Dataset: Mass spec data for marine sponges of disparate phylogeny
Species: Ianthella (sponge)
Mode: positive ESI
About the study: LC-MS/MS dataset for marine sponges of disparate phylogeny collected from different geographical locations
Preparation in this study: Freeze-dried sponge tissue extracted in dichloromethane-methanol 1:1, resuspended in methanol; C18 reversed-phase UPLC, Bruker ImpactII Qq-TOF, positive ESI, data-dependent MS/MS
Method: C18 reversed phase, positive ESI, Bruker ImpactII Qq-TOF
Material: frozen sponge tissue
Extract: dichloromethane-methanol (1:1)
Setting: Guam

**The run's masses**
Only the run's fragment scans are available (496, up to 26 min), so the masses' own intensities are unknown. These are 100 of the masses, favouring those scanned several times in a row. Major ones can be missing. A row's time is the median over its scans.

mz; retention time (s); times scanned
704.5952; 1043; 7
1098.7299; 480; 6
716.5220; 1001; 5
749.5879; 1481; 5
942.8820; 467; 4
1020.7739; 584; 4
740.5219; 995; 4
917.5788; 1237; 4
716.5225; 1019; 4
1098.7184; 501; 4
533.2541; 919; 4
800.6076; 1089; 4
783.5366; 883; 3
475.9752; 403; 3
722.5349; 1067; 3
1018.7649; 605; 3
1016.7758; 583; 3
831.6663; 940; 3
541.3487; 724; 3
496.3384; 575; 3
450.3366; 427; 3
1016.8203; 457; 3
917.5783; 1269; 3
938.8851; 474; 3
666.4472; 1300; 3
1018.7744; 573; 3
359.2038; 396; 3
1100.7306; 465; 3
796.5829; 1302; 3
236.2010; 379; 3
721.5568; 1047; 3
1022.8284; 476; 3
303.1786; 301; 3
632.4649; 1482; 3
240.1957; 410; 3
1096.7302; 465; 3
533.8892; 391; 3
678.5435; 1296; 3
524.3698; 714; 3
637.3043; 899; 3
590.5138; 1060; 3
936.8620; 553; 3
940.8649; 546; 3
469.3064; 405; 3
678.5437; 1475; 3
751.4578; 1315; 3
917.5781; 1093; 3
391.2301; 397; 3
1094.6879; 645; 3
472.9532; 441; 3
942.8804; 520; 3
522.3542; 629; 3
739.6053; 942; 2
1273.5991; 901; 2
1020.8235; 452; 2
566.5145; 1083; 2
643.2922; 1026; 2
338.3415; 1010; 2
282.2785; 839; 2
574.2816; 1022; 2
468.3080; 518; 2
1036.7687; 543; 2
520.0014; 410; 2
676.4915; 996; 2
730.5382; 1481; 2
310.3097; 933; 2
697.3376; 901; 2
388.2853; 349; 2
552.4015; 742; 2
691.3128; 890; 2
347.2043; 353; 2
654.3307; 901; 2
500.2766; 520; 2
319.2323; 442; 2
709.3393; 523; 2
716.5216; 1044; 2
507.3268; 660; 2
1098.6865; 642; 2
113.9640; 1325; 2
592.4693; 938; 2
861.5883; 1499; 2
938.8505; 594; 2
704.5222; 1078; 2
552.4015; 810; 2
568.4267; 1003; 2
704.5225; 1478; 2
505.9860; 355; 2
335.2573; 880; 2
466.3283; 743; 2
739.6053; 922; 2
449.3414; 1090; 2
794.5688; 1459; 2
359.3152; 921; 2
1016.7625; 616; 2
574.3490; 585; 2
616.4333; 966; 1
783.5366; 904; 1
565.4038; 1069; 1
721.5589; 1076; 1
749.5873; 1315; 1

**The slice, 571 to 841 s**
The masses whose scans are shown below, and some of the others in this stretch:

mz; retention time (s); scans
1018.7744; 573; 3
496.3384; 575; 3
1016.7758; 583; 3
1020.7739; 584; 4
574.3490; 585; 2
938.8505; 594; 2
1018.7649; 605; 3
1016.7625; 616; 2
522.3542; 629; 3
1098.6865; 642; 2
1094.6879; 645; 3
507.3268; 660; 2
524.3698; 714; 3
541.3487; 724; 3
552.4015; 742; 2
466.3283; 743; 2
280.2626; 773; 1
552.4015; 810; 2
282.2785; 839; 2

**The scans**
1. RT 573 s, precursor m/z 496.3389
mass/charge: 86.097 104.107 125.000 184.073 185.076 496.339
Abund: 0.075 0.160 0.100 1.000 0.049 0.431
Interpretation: LPC 16:0, C24H50NO7P, [M+H]+; lysophosphatidylcholine by its class-specific fragments.
Peak assignments: 496.339: C24H51NO7P+ precursor; 184.073: C5H15NO4P+; 125.000: C2H6O4P+; 104.107: C5H14NO+; 86.097: C5H12N+

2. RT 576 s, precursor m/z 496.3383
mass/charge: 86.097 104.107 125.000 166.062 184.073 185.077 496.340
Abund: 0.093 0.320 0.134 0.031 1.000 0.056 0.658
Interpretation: lysophosphatidylcholine; LPC 16:0; C24H50NO7P; [M+H]+.
Peak assignments: 496.340: C24H51NO7P+ precursor; 184.073: C5H15NO4P+; 125.000: C2H6O4P+; 104.107: C5H14NO+; 86.097: C5H12N+

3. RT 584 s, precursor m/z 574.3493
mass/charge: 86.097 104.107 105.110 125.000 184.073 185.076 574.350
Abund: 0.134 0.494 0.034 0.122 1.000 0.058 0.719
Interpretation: Tentative composition C29H53NO8P+.
Peak assignments: 574.350: C29H53NO8P+ precursor; 184.073: C5H15NO4P+; 125.000: C2H6O4P+; 104.107: C5H14NO+; 86.097: C5H12N+

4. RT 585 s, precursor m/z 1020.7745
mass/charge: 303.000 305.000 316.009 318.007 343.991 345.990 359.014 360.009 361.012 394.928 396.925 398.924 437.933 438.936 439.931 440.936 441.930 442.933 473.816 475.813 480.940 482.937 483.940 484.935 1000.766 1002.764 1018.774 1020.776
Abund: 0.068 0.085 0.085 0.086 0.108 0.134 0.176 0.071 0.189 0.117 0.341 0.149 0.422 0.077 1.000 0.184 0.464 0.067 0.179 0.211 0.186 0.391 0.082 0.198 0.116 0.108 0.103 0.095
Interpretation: Mass differences fit H2O to 1002.764, HF to 1000.766. No confident formula. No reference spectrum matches.

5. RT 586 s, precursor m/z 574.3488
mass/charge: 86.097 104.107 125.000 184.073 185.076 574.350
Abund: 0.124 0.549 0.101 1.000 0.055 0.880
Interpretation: Tentative composition C29H53NO8P+.
Peak assignments: 574.350: C29H53NO8P+ precursor; 184.073: C5H15NO4P+; 125.000: C2H6O4P+; 104.107: C5H14NO+; 86.097: C5H12N+

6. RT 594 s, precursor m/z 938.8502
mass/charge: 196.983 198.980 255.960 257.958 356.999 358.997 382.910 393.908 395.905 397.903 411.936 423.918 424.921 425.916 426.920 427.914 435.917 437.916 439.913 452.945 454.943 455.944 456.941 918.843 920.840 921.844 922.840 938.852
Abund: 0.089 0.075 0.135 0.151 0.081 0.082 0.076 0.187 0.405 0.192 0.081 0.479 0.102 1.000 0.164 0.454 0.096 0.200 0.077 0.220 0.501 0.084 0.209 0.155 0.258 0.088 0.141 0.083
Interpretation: Mass differences fit H2O to 920.840, HF to 918.843. No confident formula. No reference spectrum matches.

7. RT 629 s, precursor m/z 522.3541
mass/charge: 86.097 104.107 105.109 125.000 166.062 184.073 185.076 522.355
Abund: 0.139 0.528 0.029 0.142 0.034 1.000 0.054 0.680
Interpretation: LPC 18:1, C26H52NO7P, [M+H]+; lysophosphatidylcholine by its class-specific fragments. The chain is known only by its carbons and double bonds.
Peak assignments: 522.355: C26H53NO7P+ precursor; 184.073: C5H15NO4P+; 125.000: C2H6O4P+; 104.107: C5H14NO+; 86.097: C5H12N+

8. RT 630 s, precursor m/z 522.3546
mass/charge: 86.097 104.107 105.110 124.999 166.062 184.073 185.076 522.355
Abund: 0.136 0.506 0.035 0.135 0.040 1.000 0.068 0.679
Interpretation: Fragments are those of a lysophosphatidylcholine. Mass fits LPC 18:1, C26H52NO7P, as [M+H]+.
Peak assignments: 522.355: C26H53NO7P+ precursor; 184.073: C5H15NO4P+; 166.062: C5H13NO3P+; 124.999: C2H6O4P+; 104.107: C5H14NO+; 86.097: C5H12N+

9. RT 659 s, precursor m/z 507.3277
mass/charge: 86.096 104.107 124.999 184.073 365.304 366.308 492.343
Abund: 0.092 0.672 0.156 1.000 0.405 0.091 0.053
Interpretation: Fragments with one fitting formula: 104.107 C5H14NO+, 86.096 C5H12N+. Commonly read as 104.107 (choline), though other structures fit. No confident formula. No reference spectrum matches.

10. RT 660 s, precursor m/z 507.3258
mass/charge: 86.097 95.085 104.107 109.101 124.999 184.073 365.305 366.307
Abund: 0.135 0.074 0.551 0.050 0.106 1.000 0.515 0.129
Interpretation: Fragments with one fitting formula: 104.107 C5H14NO+, 95.085 C7H11+, 86.097 C5H12N+. Commonly read as 104.107 (choline), though other structures fit. No confident formula. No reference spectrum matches.

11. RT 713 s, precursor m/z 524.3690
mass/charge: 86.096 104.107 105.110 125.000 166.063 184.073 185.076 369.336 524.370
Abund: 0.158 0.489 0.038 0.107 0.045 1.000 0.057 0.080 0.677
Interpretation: Fragments are those of a lysophosphatidylcholine. Mass fits LPC 18:0, C26H54NO7P, as [M+H]+.
Peak assignments: 524.370: C26H55NO7P+ precursor; 369.336: C23H45O3+; 184.073: C5H15NO4P+; 166.063: C5H13NO3P+; 125.000: C2H6O4P+; 104.107: C5H14NO+; 86.096: C5H12N+

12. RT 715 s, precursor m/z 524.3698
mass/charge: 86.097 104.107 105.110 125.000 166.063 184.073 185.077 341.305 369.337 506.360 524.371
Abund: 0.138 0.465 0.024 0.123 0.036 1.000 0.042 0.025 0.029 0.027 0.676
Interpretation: lysophosphatidylcholine; LPC 18:0; C26H54NO7P; [M+H]+.
Peak assignments: 524.371: C26H55NO7P+ precursor; 184.073: C5H15NO4P+; 125.000: C2H6O4P+; 104.107: C5H14NO+; 86.097: C5H12N+

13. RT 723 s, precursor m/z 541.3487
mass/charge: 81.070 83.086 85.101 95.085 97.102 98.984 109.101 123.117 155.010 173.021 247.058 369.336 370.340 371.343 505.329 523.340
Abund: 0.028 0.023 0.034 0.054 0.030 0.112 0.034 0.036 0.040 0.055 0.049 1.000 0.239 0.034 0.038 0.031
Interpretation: Probably LPG 20:0, C26H53O9P, as [M+H]+. Estimated probability 0.78.
Peak assignments: 369.336: C23H45O3+; 247.058: C6H16O8P+; 173.021: C3H10O6P+; 98.984: H4O4P+; 95.085: C7H11+

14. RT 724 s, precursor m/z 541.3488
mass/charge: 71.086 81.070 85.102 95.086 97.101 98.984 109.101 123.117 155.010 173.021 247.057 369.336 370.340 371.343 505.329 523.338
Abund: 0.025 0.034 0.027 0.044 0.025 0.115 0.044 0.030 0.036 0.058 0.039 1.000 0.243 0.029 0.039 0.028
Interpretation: Probably LPG 20:0, C26H53O9P, as [M+H]+. Estimated probability 0.78.
Peak assignments: 369.336: C23H45O3+; 173.021: C3H10O6P+; 109.101: C8H13+; 98.984: H4O4P+; 95.086: C7H11+

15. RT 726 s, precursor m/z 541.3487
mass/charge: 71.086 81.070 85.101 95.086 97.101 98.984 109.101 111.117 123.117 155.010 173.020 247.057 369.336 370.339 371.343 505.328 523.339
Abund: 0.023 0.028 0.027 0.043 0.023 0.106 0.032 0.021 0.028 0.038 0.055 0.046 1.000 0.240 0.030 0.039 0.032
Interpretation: Probably LPG 20:0, C26H53O9P, as [M+H]+. Estimated probability 0.78.
Peak assignments: 369.336: C23H45O3+; 247.057: C6H16O8P+; 173.020: C3H10O6P+; 98.984: H4O4P+; 95.086: C7H11+

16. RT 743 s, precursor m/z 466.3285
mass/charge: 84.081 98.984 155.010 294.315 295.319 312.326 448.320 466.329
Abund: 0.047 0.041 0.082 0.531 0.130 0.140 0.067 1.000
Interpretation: Likely formula C23H48NO6P ([M+H]+, ion C23H49NO6P+). Estimated probability 0.98. Likely class: Glycerophospholipids.
Candidates for C23H48NO6P [M+H]+, with the chance of each: CCCCCCCCC=CCCCCCCCCNCCOP(=O)(O)OCC(O)CO (in silico) 0.09; something else 0.91
Peak assignments: 466.329: C23H49NO6P+ precursor; 448.320: C23H47NO5P+; 312.326: C20H42NO+; 294.315: C20H40N+; 155.010: C3H8O5P+; 98.984: H4O4P+; 84.081: C5H10N+

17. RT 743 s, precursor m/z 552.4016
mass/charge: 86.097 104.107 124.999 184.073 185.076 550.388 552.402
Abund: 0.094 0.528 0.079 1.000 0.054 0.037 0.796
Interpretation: Level 3: LPC 20:0 | C28H58NO7P | [M+H]+.
Peak assignments: 552.402: C28H59NO7P+ precursor; 184.073: C5H15NO4P+; 124.999: C2H6O4P+; 104.107: C5H14NO+; 86.097: C5H12N+

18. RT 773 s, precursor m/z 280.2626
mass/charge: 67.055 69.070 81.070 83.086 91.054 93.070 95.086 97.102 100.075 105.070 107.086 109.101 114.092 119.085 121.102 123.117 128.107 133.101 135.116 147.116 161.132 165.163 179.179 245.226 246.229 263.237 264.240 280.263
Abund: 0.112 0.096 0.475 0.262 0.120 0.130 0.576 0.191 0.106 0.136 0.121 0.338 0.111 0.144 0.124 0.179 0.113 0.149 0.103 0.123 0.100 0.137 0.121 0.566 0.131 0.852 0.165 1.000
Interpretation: Tentatively the lipid FA 18:2 amide (C18H33NO, [M+H]+). Estimated probability 0.64.
Peak assignments: 280.263: C18H34NO+ precursor; 263.237: C18H31O+; 245.226: C18H29+; 179.179: C13H23+; 165.163: C12H21+; 147.116: C11H15+; 135.116: C10H15+; 133.101: C10H13+; 128.107: C7H14NO+; 123.117: C9H15+; 121.102: C9H13+; 119.085: C9H11+; 114.092: C6H12NO+; 109.101: C8H13+; 107.086: C8H11+; 105.070: C8H9+; 100.075: C5H10NO+; 97.102: C7H13+; 95.086: C7H11+; 93.070: C7H9+; 91.054: C7H7+; 83.086: C6H11+; 81.070: C6H9+; 69.070: C5H9+; 67.055: C5H7+

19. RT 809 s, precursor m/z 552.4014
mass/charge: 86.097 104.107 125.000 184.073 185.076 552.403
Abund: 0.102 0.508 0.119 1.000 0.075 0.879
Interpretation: Lipid: LPC 20:0 (C28H58NO7P, [M+H]+).
Peak assignments: 552.403: C28H59NO7P+ precursor; 184.073: C5H15NO4P+; 125.000: C2H6O4P+; 104.107: C5H14NO+; 86.097: C5H12N+

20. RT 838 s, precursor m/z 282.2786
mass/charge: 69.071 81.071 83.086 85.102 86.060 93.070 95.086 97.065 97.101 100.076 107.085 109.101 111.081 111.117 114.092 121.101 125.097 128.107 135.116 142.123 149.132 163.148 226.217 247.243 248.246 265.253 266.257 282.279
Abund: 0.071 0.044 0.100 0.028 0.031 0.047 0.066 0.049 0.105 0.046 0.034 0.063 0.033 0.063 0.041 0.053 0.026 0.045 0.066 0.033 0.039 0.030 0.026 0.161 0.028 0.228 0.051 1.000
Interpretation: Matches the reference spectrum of FA 18:1 amide: C18H35NO, ion [M+H]+.
Peak assignments: 282.279: C18H36NO+ precursor; 265.253: C18H33O+; 247.243: C18H31+; 149.132: C11H17+; 142.123: C8H16NO+; 135.116: C10H15+; 128.107: C7H14NO+; 121.101: C9H13+; 114.092: C6H12NO+; 111.117: C8H15+; 111.081: C7H11O+; 109.101: C8H13+; 107.085: C8H11+; 100.076: C5H10NO+; 97.101: C7H13+; 97.065: C6H9O+; 95.086: C7H11+; 93.070: C7H9+; 86.060: C4H8NO+; 85.102: C6H13+; 83.086: C6H11+; 81.071: C6H9+; 69.071: C5H9+

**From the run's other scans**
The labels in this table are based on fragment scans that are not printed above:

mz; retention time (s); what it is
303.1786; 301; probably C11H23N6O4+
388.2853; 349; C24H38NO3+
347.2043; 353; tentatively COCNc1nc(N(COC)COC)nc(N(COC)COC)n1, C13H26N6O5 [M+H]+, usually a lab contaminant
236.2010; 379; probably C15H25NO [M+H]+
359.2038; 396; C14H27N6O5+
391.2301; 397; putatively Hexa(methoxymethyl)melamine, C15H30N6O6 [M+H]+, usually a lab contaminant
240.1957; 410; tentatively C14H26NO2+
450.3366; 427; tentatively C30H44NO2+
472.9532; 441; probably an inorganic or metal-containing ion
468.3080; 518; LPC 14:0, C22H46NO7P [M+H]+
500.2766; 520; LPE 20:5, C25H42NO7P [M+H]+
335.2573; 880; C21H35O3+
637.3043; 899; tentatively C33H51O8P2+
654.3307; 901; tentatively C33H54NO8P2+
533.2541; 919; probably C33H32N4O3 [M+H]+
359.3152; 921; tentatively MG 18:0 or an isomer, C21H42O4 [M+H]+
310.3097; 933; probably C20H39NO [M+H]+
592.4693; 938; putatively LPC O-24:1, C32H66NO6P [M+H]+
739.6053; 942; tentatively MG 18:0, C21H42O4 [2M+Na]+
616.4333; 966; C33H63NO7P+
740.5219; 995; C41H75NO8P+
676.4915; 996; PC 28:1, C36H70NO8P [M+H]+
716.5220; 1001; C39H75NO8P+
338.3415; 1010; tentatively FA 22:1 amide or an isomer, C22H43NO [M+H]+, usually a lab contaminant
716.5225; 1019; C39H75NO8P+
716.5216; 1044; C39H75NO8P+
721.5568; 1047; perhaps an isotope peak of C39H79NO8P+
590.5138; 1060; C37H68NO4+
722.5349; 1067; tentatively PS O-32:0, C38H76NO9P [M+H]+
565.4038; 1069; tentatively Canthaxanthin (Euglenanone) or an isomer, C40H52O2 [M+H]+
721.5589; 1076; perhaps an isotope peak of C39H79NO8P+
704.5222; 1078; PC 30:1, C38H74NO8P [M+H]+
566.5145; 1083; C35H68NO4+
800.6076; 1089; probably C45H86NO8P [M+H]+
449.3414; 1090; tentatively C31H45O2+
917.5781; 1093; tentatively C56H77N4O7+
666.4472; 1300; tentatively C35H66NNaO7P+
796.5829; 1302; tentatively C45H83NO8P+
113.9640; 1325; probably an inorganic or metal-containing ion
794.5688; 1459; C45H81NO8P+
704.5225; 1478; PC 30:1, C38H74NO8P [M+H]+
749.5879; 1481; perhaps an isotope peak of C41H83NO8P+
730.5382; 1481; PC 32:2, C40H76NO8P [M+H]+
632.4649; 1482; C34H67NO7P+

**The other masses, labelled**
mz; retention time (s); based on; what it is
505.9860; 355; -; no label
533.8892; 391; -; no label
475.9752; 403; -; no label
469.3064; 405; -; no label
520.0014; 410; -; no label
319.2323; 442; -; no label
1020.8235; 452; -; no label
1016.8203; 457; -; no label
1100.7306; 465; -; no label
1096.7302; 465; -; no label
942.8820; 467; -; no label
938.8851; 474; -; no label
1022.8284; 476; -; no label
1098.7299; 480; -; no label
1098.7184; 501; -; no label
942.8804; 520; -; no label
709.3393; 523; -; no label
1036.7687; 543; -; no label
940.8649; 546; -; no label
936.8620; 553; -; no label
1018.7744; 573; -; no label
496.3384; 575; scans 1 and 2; LPC 16:0, C24H50NO7P [M+H]+
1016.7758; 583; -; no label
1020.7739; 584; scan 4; no label
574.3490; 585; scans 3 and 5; tentatively C29H53NO8P+
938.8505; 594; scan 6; no label
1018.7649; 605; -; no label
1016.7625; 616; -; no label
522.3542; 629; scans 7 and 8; LPC 18:1, C26H52NO7P [M+H]+
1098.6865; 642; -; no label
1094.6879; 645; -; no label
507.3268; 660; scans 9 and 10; no label
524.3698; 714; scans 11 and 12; LPC 18:0, C26H54NO7P [M+H]+
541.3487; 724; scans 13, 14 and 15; likely LPG 20:0, C26H53O9P [M+H]+
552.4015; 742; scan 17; LPC 20:0, C28H58NO7P [M+H]+
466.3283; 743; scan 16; probably C23H48NO6P [M+H]+
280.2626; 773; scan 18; tentatively FA 18:2 amide, C18H33NO [M+H]+
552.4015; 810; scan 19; LPC 20:0, C28H58NO7P [M+H]+
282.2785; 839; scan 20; putatively FA 18:1 amide, C18H35NO [M+H]+, usually a lab contaminant
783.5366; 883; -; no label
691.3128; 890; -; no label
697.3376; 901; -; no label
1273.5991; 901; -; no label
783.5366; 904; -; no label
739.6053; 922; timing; probably [2M+Na]+ of the molecule that gives 359.3152 (tentatively MG 18:0 or an isomer)
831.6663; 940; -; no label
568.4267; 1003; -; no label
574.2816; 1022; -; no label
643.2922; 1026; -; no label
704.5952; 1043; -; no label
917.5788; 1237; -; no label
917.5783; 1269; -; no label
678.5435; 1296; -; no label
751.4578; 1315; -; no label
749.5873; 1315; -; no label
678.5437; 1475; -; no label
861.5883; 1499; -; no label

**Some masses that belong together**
- At 921 s, 2 masses probably come from one molecule, tentatively MG 18:0 or an isomer (C21H42O4): 359.3152 [M+H]+ and 739.6053 [2M+Na]+.